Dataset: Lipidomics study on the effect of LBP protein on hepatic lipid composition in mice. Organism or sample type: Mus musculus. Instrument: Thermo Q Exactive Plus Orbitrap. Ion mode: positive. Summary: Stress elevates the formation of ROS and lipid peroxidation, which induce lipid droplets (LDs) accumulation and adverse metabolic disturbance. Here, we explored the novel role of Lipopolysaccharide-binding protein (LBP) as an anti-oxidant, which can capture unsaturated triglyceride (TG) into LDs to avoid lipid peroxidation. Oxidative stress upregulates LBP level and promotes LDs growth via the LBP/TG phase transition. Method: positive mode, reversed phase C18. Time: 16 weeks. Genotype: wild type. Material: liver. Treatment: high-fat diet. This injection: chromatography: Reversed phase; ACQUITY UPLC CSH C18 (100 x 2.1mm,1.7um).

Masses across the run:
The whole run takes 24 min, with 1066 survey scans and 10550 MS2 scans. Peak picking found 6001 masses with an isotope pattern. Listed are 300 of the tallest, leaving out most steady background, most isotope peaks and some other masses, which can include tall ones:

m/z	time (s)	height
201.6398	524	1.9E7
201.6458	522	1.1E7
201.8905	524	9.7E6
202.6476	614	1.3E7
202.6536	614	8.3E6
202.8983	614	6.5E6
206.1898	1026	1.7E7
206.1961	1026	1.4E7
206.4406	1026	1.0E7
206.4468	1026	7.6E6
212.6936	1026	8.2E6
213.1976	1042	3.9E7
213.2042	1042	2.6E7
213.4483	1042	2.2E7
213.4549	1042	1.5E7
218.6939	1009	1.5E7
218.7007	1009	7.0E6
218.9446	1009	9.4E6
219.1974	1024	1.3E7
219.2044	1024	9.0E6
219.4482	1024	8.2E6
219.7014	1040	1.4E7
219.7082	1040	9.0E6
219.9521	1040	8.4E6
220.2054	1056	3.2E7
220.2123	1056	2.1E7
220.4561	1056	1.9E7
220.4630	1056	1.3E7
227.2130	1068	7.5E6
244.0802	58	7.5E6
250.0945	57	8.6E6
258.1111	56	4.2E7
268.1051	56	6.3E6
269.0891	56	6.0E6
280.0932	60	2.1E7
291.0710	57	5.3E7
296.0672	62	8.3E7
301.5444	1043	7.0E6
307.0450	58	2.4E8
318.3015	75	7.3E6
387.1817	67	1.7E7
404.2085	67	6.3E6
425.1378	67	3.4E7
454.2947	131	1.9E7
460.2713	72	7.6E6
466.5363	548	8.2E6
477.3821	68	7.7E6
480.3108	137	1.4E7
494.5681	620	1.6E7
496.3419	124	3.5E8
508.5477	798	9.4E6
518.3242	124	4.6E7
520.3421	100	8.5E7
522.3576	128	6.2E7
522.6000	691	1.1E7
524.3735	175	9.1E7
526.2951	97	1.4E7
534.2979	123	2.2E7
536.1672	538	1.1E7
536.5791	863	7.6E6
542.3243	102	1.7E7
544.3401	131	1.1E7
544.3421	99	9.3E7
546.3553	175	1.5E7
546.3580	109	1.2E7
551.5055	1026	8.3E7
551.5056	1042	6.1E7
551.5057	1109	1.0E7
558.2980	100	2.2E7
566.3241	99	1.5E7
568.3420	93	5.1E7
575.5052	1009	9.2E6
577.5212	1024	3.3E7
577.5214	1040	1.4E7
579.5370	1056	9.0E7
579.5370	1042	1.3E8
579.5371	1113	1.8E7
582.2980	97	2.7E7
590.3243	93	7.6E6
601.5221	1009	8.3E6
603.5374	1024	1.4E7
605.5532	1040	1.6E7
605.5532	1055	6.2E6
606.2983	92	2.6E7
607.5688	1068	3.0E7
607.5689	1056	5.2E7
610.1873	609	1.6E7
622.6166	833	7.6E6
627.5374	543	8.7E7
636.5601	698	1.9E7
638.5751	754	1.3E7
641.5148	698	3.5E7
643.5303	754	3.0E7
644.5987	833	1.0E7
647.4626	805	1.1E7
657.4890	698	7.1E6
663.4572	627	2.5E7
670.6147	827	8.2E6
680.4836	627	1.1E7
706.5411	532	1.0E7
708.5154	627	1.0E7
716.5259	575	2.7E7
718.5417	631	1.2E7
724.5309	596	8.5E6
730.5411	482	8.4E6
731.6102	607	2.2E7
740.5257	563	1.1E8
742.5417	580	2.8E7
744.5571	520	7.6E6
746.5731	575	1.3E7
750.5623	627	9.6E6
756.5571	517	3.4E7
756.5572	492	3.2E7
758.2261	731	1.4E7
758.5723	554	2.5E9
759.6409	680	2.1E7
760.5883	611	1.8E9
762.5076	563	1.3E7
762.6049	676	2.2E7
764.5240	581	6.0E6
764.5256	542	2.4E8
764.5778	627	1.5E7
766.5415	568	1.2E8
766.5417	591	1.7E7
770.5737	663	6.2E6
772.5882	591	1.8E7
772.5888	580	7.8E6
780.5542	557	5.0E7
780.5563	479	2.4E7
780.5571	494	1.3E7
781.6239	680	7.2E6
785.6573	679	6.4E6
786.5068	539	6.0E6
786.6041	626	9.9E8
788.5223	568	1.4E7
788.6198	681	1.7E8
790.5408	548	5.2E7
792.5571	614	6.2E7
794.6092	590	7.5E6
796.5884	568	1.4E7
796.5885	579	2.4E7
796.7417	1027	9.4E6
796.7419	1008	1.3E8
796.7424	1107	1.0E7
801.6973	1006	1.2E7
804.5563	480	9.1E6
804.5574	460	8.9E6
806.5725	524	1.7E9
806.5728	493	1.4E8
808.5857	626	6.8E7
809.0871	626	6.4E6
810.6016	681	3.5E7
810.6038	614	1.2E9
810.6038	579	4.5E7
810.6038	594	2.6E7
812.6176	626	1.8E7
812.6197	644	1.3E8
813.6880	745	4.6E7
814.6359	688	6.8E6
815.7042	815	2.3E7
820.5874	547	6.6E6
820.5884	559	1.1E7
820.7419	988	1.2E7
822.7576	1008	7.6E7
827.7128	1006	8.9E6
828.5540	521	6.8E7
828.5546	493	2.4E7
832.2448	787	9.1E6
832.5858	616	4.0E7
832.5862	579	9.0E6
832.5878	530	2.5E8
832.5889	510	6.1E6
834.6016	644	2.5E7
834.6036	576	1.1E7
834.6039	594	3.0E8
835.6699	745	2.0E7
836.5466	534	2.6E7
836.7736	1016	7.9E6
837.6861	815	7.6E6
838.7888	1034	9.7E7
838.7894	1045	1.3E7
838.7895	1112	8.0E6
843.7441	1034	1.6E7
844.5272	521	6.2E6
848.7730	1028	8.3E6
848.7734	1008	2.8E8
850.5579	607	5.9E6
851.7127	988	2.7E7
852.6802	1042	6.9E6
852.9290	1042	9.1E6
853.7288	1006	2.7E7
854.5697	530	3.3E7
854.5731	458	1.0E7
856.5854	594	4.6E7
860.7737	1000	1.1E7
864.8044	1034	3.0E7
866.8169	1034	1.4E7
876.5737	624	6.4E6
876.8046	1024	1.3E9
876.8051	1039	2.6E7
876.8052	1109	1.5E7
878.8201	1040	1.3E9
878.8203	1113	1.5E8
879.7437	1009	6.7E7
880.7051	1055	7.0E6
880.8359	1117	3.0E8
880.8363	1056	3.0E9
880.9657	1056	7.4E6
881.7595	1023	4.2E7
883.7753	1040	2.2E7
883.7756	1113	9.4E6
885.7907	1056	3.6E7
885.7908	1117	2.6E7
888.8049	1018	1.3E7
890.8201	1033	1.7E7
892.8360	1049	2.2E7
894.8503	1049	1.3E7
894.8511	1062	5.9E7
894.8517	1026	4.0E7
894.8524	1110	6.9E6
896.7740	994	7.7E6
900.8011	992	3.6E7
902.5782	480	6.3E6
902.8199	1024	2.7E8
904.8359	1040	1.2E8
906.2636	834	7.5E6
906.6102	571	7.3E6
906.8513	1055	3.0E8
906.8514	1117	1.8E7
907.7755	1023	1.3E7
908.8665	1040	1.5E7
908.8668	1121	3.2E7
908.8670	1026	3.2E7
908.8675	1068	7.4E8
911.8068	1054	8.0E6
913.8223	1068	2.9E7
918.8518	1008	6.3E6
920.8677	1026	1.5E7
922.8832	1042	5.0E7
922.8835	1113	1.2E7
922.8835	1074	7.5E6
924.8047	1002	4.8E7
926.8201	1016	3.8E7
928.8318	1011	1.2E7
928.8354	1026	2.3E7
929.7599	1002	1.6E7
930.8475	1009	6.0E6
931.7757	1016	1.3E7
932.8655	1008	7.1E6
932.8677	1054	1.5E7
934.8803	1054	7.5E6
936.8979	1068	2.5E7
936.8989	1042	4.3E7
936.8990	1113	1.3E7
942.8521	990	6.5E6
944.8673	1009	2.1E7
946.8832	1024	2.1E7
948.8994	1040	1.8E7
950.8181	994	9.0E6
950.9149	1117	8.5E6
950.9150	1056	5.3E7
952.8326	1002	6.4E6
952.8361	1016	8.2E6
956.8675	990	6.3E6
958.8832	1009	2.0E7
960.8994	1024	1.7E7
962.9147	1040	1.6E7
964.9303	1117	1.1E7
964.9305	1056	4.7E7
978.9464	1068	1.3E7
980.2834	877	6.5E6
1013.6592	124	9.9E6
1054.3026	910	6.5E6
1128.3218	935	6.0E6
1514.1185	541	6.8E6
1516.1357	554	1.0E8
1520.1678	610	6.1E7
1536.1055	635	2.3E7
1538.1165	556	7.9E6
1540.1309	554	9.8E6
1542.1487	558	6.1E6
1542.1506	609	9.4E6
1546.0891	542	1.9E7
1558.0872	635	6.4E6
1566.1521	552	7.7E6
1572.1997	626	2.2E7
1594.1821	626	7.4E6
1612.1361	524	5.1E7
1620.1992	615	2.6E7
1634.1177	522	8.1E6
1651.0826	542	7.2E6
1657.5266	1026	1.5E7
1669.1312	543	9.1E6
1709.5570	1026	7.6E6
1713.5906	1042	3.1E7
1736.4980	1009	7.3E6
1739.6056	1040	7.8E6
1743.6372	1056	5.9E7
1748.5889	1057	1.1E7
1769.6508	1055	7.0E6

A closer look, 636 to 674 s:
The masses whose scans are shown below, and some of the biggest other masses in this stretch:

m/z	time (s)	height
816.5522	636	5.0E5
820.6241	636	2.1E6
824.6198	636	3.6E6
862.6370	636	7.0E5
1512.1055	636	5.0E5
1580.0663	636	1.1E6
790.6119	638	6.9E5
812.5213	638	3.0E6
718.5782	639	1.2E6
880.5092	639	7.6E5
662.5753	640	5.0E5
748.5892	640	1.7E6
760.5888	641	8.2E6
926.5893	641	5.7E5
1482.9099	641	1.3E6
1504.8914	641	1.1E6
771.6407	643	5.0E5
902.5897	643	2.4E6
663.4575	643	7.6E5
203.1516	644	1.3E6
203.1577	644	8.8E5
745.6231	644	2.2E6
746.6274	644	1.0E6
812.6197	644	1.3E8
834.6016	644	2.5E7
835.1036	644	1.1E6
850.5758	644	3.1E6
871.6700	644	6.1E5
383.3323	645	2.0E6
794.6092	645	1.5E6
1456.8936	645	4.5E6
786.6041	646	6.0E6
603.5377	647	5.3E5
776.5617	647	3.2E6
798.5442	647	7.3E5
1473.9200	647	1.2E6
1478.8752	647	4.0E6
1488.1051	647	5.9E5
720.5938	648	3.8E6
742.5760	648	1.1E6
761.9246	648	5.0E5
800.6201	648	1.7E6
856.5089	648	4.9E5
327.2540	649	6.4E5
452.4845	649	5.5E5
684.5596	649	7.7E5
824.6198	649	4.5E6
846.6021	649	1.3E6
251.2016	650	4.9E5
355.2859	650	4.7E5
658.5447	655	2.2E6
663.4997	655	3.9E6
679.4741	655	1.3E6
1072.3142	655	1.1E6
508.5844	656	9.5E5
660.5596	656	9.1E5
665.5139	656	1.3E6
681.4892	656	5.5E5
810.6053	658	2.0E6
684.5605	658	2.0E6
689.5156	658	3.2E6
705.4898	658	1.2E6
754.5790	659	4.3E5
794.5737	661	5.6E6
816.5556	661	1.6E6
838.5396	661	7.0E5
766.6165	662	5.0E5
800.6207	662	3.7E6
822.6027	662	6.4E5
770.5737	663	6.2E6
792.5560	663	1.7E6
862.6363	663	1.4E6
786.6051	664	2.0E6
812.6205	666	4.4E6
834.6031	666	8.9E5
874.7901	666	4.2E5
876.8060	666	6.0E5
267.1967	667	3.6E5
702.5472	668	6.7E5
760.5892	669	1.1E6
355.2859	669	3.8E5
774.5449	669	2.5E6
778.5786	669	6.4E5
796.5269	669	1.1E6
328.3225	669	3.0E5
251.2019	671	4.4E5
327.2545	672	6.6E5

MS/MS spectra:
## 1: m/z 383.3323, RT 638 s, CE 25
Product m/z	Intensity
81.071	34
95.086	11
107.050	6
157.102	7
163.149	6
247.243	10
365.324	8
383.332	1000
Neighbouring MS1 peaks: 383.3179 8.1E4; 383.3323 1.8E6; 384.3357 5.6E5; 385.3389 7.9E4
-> Ion formula C27H43O+; adduct and structure open. Class: Steroids and steroid derivatives.
Peak assignments: 383.332: C27H43O+ precursor; 365.324: C27H41+ (loss of H2O); 247.243: C18H31+ (loss of C9H12O); 163.149: C12H19+; 157.102: C12H13+; 107.050: C7H7O+; 95.086: C7H11+; 81.071: C6H9+

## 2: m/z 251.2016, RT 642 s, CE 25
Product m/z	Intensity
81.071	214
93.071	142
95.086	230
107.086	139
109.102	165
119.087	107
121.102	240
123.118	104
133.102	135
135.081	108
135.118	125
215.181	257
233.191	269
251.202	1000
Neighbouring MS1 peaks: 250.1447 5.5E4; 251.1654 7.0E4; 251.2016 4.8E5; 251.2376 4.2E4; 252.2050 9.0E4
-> Ion formula C16H27O2+; adduct and structure open.
Peak assignments: 251.202: C16H27O2+ precursor; 233.191: C16H25O+ (loss of H2O); 215.181: C16H23+ (loss of 2 H2O); 135.118: C10H15+ (loss of C6H12O2); 135.081: C9H11O+ (loss of C7H16O); 133.102: C10H13+ (loss of C6H14O2); 123.118: C9H15+ (loss of C7H12O2); 121.102: C9H13+ (loss of C7H14O2); 119.087: C9H11+ (loss of C7H16O2); 109.102: C8H13+ (loss of C8H14O2); 107.086: C8H11+ (loss of C8H16O2); 95.086: C7H11+ (loss of C9H16O2); 93.071: C7H9+ (loss of C9H18O2); 81.071: C6H9+ (loss of C10H18O2)

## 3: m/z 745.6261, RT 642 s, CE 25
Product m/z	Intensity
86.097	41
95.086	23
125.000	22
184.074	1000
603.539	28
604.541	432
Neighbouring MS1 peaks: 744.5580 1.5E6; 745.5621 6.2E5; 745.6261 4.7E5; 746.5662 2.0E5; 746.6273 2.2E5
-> Likely formula C42H85N2O6P ([M+H]+, ion C42H86N2O6P+).
Peak assignments: 184.074: C5H15NO4P+; 86.097: C5H12N+

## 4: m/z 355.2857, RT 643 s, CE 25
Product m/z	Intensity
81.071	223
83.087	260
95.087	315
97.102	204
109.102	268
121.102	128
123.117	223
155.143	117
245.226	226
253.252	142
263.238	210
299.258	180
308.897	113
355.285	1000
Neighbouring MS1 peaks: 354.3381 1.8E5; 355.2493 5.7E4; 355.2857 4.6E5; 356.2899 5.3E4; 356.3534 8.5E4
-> Ion formula C21H39O4+; adduct and structure open.
Peak assignments: 355.285: C21H39O4+ precursor; 155.143: C10H19O+; 123.117: C9H15+; 121.102: C9H13+; 109.102: C8H13+; 97.102: C7H13+; 95.087: C7H11+; 83.087: C6H11+; 81.071: C6H9+

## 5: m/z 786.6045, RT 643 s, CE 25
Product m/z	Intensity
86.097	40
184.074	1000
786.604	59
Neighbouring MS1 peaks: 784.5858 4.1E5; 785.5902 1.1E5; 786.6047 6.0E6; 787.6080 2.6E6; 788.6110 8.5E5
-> Ion formula C44H85NO8P+; adduct and structure open. Class: Glycerophospholipids.
Peak assignments: 786.604: C44H85NO8P+ precursor; 184.074: C5H15NO4P+

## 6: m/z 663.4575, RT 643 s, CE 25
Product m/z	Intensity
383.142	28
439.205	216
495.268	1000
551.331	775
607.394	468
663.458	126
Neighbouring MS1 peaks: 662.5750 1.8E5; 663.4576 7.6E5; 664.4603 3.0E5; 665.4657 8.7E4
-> [M+H]+, C42H63O4P, CC(C)(C)c1ccc(OP(=O)(Oc2ccc(C(C)(C)C)cc2C(C)(C)C)Oc2ccc(C(C)(C)C)cc2C(C)(C)C)c(C(C)(C)C)c1, Tris(2,4-di-tert-butylphenyl)phosphate [level 2]. Belongs to Organic phosphoric acids and derivatives.
Peak assignments: 663.458: C42H64O4P+ precursor; 607.394: C38H56O4P+ (loss of C4H8); 495.268: C30H40O4P+ (loss of C12H24); 439.205: C26H32O4P+; 383.142: C22H24O4P+

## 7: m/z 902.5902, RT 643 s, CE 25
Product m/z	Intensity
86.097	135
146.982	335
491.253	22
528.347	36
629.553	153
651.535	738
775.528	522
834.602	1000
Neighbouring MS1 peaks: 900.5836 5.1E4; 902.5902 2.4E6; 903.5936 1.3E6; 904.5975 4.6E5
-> Ion formula C49H86NNaO10P+; adduct and structure open. Another ion of the same compound would help confirm this.
Peak assignments: 629.553: C39H74NaO4+; 146.982: C2H5NaO4P+; 86.097: C5H12N+

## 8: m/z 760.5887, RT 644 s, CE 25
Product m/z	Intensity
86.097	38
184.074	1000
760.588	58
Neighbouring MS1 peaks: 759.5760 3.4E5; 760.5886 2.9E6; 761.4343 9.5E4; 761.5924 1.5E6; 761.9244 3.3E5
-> Likely formula C42H82NO8P ([M+H]+, ion C42H83NO8P+).
Peak assignments: 760.588: C42H83NO8P+ precursor; 184.074: C5H15NO4P+

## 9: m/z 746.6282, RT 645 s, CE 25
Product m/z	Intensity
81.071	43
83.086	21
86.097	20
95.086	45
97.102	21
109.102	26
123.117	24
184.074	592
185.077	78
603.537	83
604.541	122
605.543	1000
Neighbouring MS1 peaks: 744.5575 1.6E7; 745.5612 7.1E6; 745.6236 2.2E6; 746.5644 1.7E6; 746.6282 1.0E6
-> Lipid SM 37:1;O2 (C42H85N2O6P, [M+H]+); chains and positions are not fixed. What was isolated is the M+1 isotope of that ion. The spectrum may be mixed.

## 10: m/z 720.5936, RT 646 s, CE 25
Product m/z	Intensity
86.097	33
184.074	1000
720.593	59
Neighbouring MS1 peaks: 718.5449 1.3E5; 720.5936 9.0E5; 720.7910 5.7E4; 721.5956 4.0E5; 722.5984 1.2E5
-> Ion formula C40H83NO7P+; adduct and structure open. Class: Glycerophospholipids.
Peak assignments: 720.593: C40H83NO7P+ precursor; 184.074: C5H15NO4P+

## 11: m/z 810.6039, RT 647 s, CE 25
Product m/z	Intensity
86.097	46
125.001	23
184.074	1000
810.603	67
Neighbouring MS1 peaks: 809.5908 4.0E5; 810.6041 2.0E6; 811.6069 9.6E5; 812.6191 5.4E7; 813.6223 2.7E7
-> Likely formula C46H84NO8P ([M+H]+, ion C46H85NO8P+). Class: Glycerophospholipids.
Peak assignments: 810.603: C46H85NO8P+ precursor; 184.074: C5H15NO4P+; 86.097: C5H12N+

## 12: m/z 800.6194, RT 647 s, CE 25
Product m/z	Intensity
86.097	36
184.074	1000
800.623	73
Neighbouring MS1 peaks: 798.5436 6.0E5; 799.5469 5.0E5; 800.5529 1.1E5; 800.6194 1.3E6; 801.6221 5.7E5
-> Likely formula C45H86NO8P ([M+H]+, ion C45H87NO8P+). Class: Glycerophospholipids.
Peak assignments: 800.623: C45H87NO8P+ precursor; 184.074: C5H15NO4P+

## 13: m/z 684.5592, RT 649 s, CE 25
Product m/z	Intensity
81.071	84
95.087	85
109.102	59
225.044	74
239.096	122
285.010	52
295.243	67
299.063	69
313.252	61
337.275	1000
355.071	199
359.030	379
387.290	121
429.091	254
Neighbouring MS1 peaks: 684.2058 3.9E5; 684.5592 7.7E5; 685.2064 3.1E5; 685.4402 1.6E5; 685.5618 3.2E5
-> Lipid: DG 18:2_22:5 (C43H70O5, [M+NH4]+).
Peak assignments: 239.096: C15H13NO2+•; 109.102: C8H13+; 95.087: C7H11+; 81.071: C6H9+

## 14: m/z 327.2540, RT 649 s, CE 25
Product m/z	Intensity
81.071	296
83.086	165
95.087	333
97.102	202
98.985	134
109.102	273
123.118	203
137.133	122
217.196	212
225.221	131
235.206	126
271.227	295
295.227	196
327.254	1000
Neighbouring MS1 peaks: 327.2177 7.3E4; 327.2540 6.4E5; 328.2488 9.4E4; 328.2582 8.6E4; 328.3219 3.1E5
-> Ion formula C19H35O4+; adduct and structure open.
Peak assignments: 327.254: C19H35O4+ precursor; 217.196: C16H25+; 137.133: C10H17+ (loss of C9H18O4); 123.118: C9H15+; 109.102: C8H13+; 97.102: C7H13+; 95.087: C7H11+; 83.086: C6H11+; 81.071: C6H9+

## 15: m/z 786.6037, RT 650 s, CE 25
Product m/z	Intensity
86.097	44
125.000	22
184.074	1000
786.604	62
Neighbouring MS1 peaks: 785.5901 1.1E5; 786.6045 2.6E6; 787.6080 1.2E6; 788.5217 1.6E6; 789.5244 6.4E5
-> Ion formula C44H85NO8P+; adduct and structure open. Class: Glycerophospholipids.
Peak assignments: 786.604: C44H85NO8P+ precursor; 184.074: C5H15NO4P+; 86.097: C5H12N+

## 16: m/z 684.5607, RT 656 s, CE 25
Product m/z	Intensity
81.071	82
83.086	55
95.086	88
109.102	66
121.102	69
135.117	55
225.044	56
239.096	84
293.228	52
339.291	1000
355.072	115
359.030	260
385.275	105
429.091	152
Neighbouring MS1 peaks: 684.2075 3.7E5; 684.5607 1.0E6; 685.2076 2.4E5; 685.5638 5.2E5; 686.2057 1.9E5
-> Lipid: DG 18:1_22:6 (C43H70O5, [M+NH4]+).
Peak assignments: 293.228: C22H29+; 135.117: C10H15+; 121.102: C9H13+; 109.102: C8H13+; 95.086: C7H11+; 83.086: C6H11+; 81.071: C6H9+

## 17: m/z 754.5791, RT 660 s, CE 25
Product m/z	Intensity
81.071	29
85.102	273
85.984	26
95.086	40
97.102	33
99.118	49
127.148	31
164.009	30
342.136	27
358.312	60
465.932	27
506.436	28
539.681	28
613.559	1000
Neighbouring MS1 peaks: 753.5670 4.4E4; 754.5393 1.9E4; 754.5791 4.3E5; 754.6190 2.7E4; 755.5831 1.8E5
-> Ion formula C43H81NO7P+; adduct and structure open. Class: Glycerophospholipids.
Peak assignments: 613.559: C41H73O3+ (loss of C2H8NO4P); 358.312: C24H40NO+; 99.118: C7H15+; 95.086: C7H11+; 85.102: C6H13+

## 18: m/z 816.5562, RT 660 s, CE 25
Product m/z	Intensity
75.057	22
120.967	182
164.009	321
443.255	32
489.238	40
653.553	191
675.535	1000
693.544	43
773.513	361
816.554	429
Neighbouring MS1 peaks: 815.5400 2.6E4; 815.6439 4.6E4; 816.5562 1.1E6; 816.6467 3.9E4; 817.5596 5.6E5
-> Ion formula C45H80NNaO8P+; adduct and structure open.

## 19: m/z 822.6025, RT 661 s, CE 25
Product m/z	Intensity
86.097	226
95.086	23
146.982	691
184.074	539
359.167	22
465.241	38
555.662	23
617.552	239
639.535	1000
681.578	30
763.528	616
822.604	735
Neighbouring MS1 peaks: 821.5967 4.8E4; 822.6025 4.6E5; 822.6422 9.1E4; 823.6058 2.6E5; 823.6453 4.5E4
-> Tentative composition C45H86NNaO8P+.
Peak assignments: 822.604: C45H86NNaO8P+ precursor; 763.528: C42H77NaO8P+ (loss of C3H9N); 617.552: C38H74NaO4+; 146.982: C2H5NaO4P+; 86.097: C5H12N+

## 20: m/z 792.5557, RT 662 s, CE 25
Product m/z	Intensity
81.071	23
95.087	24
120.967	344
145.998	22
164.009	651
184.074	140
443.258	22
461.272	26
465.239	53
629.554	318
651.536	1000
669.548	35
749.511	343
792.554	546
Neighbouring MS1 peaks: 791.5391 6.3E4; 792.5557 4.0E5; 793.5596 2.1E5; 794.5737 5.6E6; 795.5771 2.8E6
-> Ion formula C43H80NNaO8P+; adduct and structure open. Class: Glycerophospholipids.
Peak assignments: 792.554: C43H80NNaO8P+ precursor; 651.536: C41H72NaO4+ (loss of C2H8NO4P); 164.009: C2H8NNaO4P+

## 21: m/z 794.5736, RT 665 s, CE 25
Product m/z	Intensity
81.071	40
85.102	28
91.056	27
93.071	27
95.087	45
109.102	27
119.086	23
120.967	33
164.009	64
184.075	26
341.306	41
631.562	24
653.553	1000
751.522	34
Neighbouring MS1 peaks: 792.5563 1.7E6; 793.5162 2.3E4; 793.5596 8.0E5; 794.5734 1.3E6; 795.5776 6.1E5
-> Appears at about the same time as scan 18, and the two masses fit one molecule, C45H80NO8P, as [M+Na]+ there and [M+H]+ here. phosphatidylethanolamine; PE 40:5; C45H80NO8P; [M+H]+.
Peak assignments: 95.087: C7H11+

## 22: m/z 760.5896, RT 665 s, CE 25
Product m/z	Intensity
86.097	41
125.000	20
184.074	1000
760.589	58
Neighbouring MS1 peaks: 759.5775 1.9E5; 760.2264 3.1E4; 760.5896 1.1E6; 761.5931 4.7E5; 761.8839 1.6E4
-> Likely formula C42H82NO8P ([M+H]+, ion C42H83NO8P+).
Peak assignments: 760.589: C42H83NO8P+ precursor; 184.074: C5H15NO4P+; 86.097: C5H12N+

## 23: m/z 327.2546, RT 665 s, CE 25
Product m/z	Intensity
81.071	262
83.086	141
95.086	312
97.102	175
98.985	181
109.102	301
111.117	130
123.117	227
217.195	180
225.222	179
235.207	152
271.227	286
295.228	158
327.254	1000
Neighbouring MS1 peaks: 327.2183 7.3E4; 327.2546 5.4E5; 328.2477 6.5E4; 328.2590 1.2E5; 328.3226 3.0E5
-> Ion formula C19H35O4+; adduct and structure open.
Peak assignments: 327.254: C19H35O4+ precursor; 235.207: C16H27O+ (loss of C3H8O3); 123.117: C9H15+; 111.117: C8H15+; 109.102: C8H13+; 97.102: C7H13+; 95.086: C7H11+; 83.086: C6H11+; 81.071: C6H9+

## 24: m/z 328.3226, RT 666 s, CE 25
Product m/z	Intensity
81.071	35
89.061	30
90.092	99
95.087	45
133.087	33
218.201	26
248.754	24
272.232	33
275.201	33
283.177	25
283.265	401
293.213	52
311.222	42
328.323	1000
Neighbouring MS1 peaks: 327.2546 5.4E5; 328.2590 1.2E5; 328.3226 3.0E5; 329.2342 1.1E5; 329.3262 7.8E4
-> Ion formula C20H42NO2+; adduct and structure open.
Chance of each structure for C20H41NO2 [M+H]+: 2-(dimethylamino)ethyl hexadecanoate, CCCCCCCCCCCCCCCC(=O)OCCN(C)C, p=25%; 1-(dimethylamino)ethyl hexadecanoate, CCCCCCCCCCCCCCCC(=O)OC(C)N(C)C, p=7%; N-ethyl-N-(2-hydroxyethyl)hexadecanamide, CCCCCCCCCCCCCCCC(=O)N(CC)CCO, p=6%; not listed, p=62%
Peak assignments: 328.323: C20H42NO2+ precursor; 283.265: C18H35O2+ (loss of C2H7N); 95.087: C7H11+; 90.092: C4H12NO+; 81.071: C6H9+

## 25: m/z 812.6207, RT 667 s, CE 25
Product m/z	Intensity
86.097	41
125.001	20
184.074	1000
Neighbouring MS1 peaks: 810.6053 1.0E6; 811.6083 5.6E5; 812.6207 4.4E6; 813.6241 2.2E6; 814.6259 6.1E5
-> Lipid PC 38:3 (C46H86NO8P, [M+H]+); chains and positions are not fixed.
Peak assignments: 184.074: C5H15NO4P+; 86.097: C5H12N+

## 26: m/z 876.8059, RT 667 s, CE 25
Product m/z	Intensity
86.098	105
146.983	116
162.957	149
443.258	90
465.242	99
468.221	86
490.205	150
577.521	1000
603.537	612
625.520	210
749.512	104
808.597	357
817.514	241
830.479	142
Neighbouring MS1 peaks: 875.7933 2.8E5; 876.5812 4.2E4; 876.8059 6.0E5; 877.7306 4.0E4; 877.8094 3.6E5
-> Ion formula C55H106NO6+; adduct and structure open. Class: Glycerolipids.
Peak assignments: 603.537: C39H71O4+; 577.521: C37H69O4+

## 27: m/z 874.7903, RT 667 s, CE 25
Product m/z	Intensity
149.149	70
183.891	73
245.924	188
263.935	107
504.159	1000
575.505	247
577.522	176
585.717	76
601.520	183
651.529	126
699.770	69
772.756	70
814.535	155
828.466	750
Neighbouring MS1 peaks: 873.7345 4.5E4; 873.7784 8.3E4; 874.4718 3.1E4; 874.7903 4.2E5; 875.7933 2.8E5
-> triacylglycerol; TG 52:3; C55H100O6; [M+NH4]+.
Peak assignments: 577.522: C37H69O4+

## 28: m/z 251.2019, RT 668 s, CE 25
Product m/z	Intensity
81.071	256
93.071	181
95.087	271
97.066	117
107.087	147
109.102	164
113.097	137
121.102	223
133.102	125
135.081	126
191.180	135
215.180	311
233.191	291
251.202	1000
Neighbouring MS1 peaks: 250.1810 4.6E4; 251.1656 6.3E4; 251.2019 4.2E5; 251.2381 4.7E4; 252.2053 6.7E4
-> Ion formula C16H27O2+; adduct and structure open.
Peak assignments: 251.202: C16H27O2+ precursor; 233.191: C16H25O+ (loss of H2O); 215.180: C16H23+ (loss of 2 H2O); 135.081: C9H11O+ (loss of C7H16O); 133.102: C10H13+ (loss of C6H14O2); 121.102: C9H13+ (loss of C7H14O2); 113.097: C7H13O+ (loss of C9H14O); 109.102: C8H13+ (loss of C8H14O2); 107.087: C8H11+ (loss of C8H16O2); 97.066: C6H9O+ (loss of C10H18O); 95.087: C7H11+ (loss of C9H16O2); 93.071: C7H9+ (loss of C9H18O2); 81.071: C6H9+ (loss of C10H18O2)

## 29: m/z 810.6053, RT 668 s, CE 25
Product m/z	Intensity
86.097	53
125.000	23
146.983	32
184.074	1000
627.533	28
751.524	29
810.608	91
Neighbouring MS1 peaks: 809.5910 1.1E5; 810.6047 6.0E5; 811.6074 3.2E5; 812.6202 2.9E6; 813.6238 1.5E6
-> Likely formula C46H84NO8P ([M+H]+, ion C46H85NO8P+). Class: Glycerophospholipids.
Peak assignments: 810.608: C46H85NO8P+ precursor; 184.074: C5H15NO4P+; 86.097: C5H12N+

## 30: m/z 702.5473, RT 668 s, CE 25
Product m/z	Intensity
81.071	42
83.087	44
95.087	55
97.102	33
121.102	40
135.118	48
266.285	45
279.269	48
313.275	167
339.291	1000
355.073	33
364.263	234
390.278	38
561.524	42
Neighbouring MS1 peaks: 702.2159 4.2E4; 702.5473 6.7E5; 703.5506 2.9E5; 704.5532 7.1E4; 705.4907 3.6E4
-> Likely formula C39H76NO7P ([M+H]+, ion C39H77NO7P+). Class: Glycerophospholipids.
Peak assignments: 364.263: C18H39NO4P+; 339.291: C21H39O3+; 266.285: C18H36N+; 135.118: C10H15+; 121.102: C9H13+; 95.087: C7H11+; 83.087: C6H11+; 81.071: C6H9+

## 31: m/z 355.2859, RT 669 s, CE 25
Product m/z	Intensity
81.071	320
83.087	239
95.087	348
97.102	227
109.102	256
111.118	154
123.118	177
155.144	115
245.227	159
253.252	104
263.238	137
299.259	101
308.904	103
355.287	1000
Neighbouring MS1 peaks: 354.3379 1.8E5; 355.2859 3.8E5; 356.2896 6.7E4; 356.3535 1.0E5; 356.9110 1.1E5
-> Ion formula C21H39O4+; adduct and structure open.
Peak assignments: 355.287: C21H39O4+ precursor; 299.259: C18H35O3+ (loss of C3H4O); 263.238: C18H31O+ (loss of C3H8O3); 245.227: C18H29+; 155.144: C10H19O+; 123.118: C9H15+; 111.118: C8H15+; 109.102: C8H13+; 97.102: C7H13+; 95.087: C7H11+; 83.087: C6H11+; 81.071: C6H9+

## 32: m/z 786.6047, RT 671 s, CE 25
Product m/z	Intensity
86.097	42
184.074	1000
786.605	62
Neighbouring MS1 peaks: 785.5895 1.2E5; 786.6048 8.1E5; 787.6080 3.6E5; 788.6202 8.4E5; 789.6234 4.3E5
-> Ion formula C44H85NO8P+; adduct and structure open.
Peak assignments: 786.605: C44H85NO8P+ precursor; 184.074: C5H15NO4P+; 86.097: C5H12N+

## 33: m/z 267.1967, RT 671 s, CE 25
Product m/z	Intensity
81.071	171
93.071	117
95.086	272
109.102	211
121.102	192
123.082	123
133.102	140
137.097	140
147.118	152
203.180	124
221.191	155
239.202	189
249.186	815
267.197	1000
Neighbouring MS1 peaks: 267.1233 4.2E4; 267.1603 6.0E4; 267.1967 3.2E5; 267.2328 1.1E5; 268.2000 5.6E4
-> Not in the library, but it fragments like FA 18:2;O offset by -30.0470 = -C2H6. (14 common, 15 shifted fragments) That gives C16H26O3 ([M+H]+). The formula is firmer than the structure.
Peak assignments: 267.197: C16H27O3+ precursor; 249.186: C16H25O2+ (loss of H2O); 221.191: C15H25O+ (loss of CH2O2); 203.180: C15H23+ (loss of CH2O2 + H2O); 147.118: C11H15+ (loss of C5H12O3); 137.097: C9H13O+ (loss of C7H14O2); 133.102: C10H13+ (loss of C6H14O3); 123.082: C8H11O+ (loss of C8H16O2); 121.102: C9H13+ (loss of C7H14O3); 109.102: C8H13+ (loss of C8H14O3); 95.086: C7H11+ (loss of C9H16O3); 93.071: C7H9+ (loss of C9H18O3); 81.071: C6H9+ (loss of C10H18O3)

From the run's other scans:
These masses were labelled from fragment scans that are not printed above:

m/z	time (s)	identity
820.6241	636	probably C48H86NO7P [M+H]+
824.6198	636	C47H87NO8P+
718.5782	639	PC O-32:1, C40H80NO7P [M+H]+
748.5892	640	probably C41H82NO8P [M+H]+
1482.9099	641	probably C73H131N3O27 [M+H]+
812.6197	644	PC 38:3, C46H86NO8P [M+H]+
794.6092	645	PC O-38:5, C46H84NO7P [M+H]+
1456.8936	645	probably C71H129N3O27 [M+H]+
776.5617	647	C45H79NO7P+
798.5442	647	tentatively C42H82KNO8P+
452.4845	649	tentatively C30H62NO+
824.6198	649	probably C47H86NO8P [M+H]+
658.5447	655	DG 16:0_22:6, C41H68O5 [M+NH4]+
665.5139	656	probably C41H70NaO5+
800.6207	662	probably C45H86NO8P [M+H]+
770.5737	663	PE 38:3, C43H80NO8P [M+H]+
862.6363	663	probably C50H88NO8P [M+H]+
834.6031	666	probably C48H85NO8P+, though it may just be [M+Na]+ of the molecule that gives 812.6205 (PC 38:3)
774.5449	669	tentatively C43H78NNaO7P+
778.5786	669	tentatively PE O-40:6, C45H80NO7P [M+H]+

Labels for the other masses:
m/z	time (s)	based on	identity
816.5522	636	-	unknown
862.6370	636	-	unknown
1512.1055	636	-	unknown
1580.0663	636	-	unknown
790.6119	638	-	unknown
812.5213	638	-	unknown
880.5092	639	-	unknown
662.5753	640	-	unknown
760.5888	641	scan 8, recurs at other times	probably C42H82NO8P [M+H]+ (perhaps background, or a peak's tail)
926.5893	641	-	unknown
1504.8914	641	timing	probably [M+Na]+ of the molecule that gives 1482.9099 (C73H131N3O27)
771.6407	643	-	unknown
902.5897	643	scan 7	probably C49H86NNaO10P+
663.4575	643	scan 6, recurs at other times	putatively Tris(2,4-di-tert-butylphenyl)phosphate, C42H63O4P [M+H]+, usually a lab contaminant (perhaps background, or a peak's tail)
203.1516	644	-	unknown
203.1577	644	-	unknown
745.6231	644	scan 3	probably C42H85N2O6P [M+H]+
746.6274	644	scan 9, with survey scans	probably an isotope peak of 745.6231
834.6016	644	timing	probably [M+Na]+ of the molecule that gives 812.6197 (PC 38:3)
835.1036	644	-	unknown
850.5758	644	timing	probably [M+K]+ of the molecule that gives 812.6197 (PC 38:3)
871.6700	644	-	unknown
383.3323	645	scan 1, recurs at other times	C27H43O+ (perhaps background, or a peak's tail)
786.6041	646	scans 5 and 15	C44H85NO8P+
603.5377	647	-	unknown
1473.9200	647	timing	probably [M+NH4]+ of the molecule that gives 1456.8936 (C71H129N3O27)
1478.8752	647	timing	probably [M+Na]+ of the molecule that gives 1456.8936 (C71H129N3O27)
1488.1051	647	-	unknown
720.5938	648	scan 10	C40H83NO7P+
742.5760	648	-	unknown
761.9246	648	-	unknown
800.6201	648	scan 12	probably C45H86NO8P [M+H]+
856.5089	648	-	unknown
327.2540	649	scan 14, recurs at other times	C19H35O4+ (perhaps background, or a peak's tail)
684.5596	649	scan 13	DG 18:2_22:5, C43H70O5 [M+NH4]+
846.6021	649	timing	probably [M+Na]+ of the molecule that gives 824.6198 (C47H86NO8P)
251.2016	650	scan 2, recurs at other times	C16H27O2+ (perhaps background, or a peak's tail)
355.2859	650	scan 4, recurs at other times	C21H39O4+ (perhaps background, or a peak's tail)
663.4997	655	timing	probably [M+Na]+ of the molecule that gives 658.5447 (DG 16:0_22:6)
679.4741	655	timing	probably [M+K]+ of the molecule that gives 658.5447 (DG 16:0_22:6)
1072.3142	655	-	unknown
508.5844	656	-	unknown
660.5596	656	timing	probably [M+NH4]+ of the molecule that gives 665.5139 (C41H70O5)
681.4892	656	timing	probably [M+K]+ of the molecule that gives 665.5139 (C41H70O5)
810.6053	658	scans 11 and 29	probably C46H84NO8P [M+H]+
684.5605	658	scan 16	DG 18:1_22:6, C43H70O5 [M+NH4]+
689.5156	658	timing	probably [M+Na]+ of the molecule that gives 684.5605 (DG 18:1_22:6)
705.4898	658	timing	probably [M+K]+ of the molecule that gives 684.5605 (DG 18:1_22:6)
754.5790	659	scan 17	C43H81NO7P+
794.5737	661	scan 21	PE 40:5, C45H80NO8P [M+H]+
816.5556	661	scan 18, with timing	probably [M+Na]+ of the molecule that gives 794.5737 (PE 40:5)
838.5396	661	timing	probably [M+2Na-H]+ of the molecule that gives 794.5737 (PE 40:5)
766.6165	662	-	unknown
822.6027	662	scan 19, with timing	probably [M+Na]+ of the molecule that gives 800.6207 (C45H86NO8P)
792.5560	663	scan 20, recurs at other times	C43H80NNaO8P+ (perhaps background, or a peak's tail)
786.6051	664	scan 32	C44H85NO8P+
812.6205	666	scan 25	PC 38:3, C46H86NO8P [M+H]+
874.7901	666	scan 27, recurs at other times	TG 52:3, C55H100O6 [M+NH4]+ (perhaps background, or a peak's tail)
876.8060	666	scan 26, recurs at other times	C55H106NO6+ (perhaps background, or a peak's tail)
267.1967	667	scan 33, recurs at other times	probably C16H26O3 [M+H]+ (perhaps background, or a peak's tail)
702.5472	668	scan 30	probably C39H76NO7P [M+H]+
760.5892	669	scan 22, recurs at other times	probably C42H82NO8P [M+H]+ (perhaps background, or a peak's tail)
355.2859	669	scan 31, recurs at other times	C21H39O4+ (perhaps background, or a peak's tail)
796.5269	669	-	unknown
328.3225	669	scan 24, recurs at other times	C20H42NO2+ (perhaps background, or a peak's tail)
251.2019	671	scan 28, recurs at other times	C16H27O2+ (perhaps background, or a peak's tail)
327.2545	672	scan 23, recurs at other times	C19H35O4+ (perhaps background, or a peak's tail)

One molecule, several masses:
- At 641 s, 2 masses probably come from one molecule, C73H131N3O27: 1482.9099 [M+H]+ and 1504.8914 [M+Na]+.
- At 644 s, 3 masses probably come from one molecule, PC 38:3 (C46H86NO8P): 812.6197 [M+H]+, 834.6016 [M+Na]+ and 850.5758 [M+K]+.
- At 645 s, 3 masses probably come from one molecule, C71H129N3O27: 1456.8936 [M+H]+, 1478.8752 [M+Na]+ and 1473.9200 [M+NH4]+.
- At 649 s, 2 masses probably come from one molecule, C47H86NO8P: 824.6198 [M+H]+ and 846.6021 [M+Na]+.
- At 655 s, 3 masses probably come from one molecule, DG 16:0_22:6 (C41H68O5): 658.5447 [M+NH4]+, 663.4997 [M+Na]+ and 679.4741 [M+K]+.
- At 656 s, 3 masses probably come from one molecule, C41H70O5: 665.5139 [M+Na]+, 660.5596 [M+NH4]+ and 681.4892 [M+K]+.
- At 658 s, 3 masses probably come from one molecule, DG 18:1_22:6 (C43H70O5): 684.5605 [M+NH4]+, 689.5156 [M+Na]+ and 705.4898 [M+K]+.
- At 661 s, 3 masses probably come from one molecule, PE 40:5 (C45H80NO8P): 794.5737 [M+H]+, 816.5556 [M+Na]+ and 838.5396 [M+2Na-H]+.
- At 662 s, 2 masses probably come from one molecule, C45H86NO8P: 800.6207 [M+H]+ and 822.6027 [M+Na]+.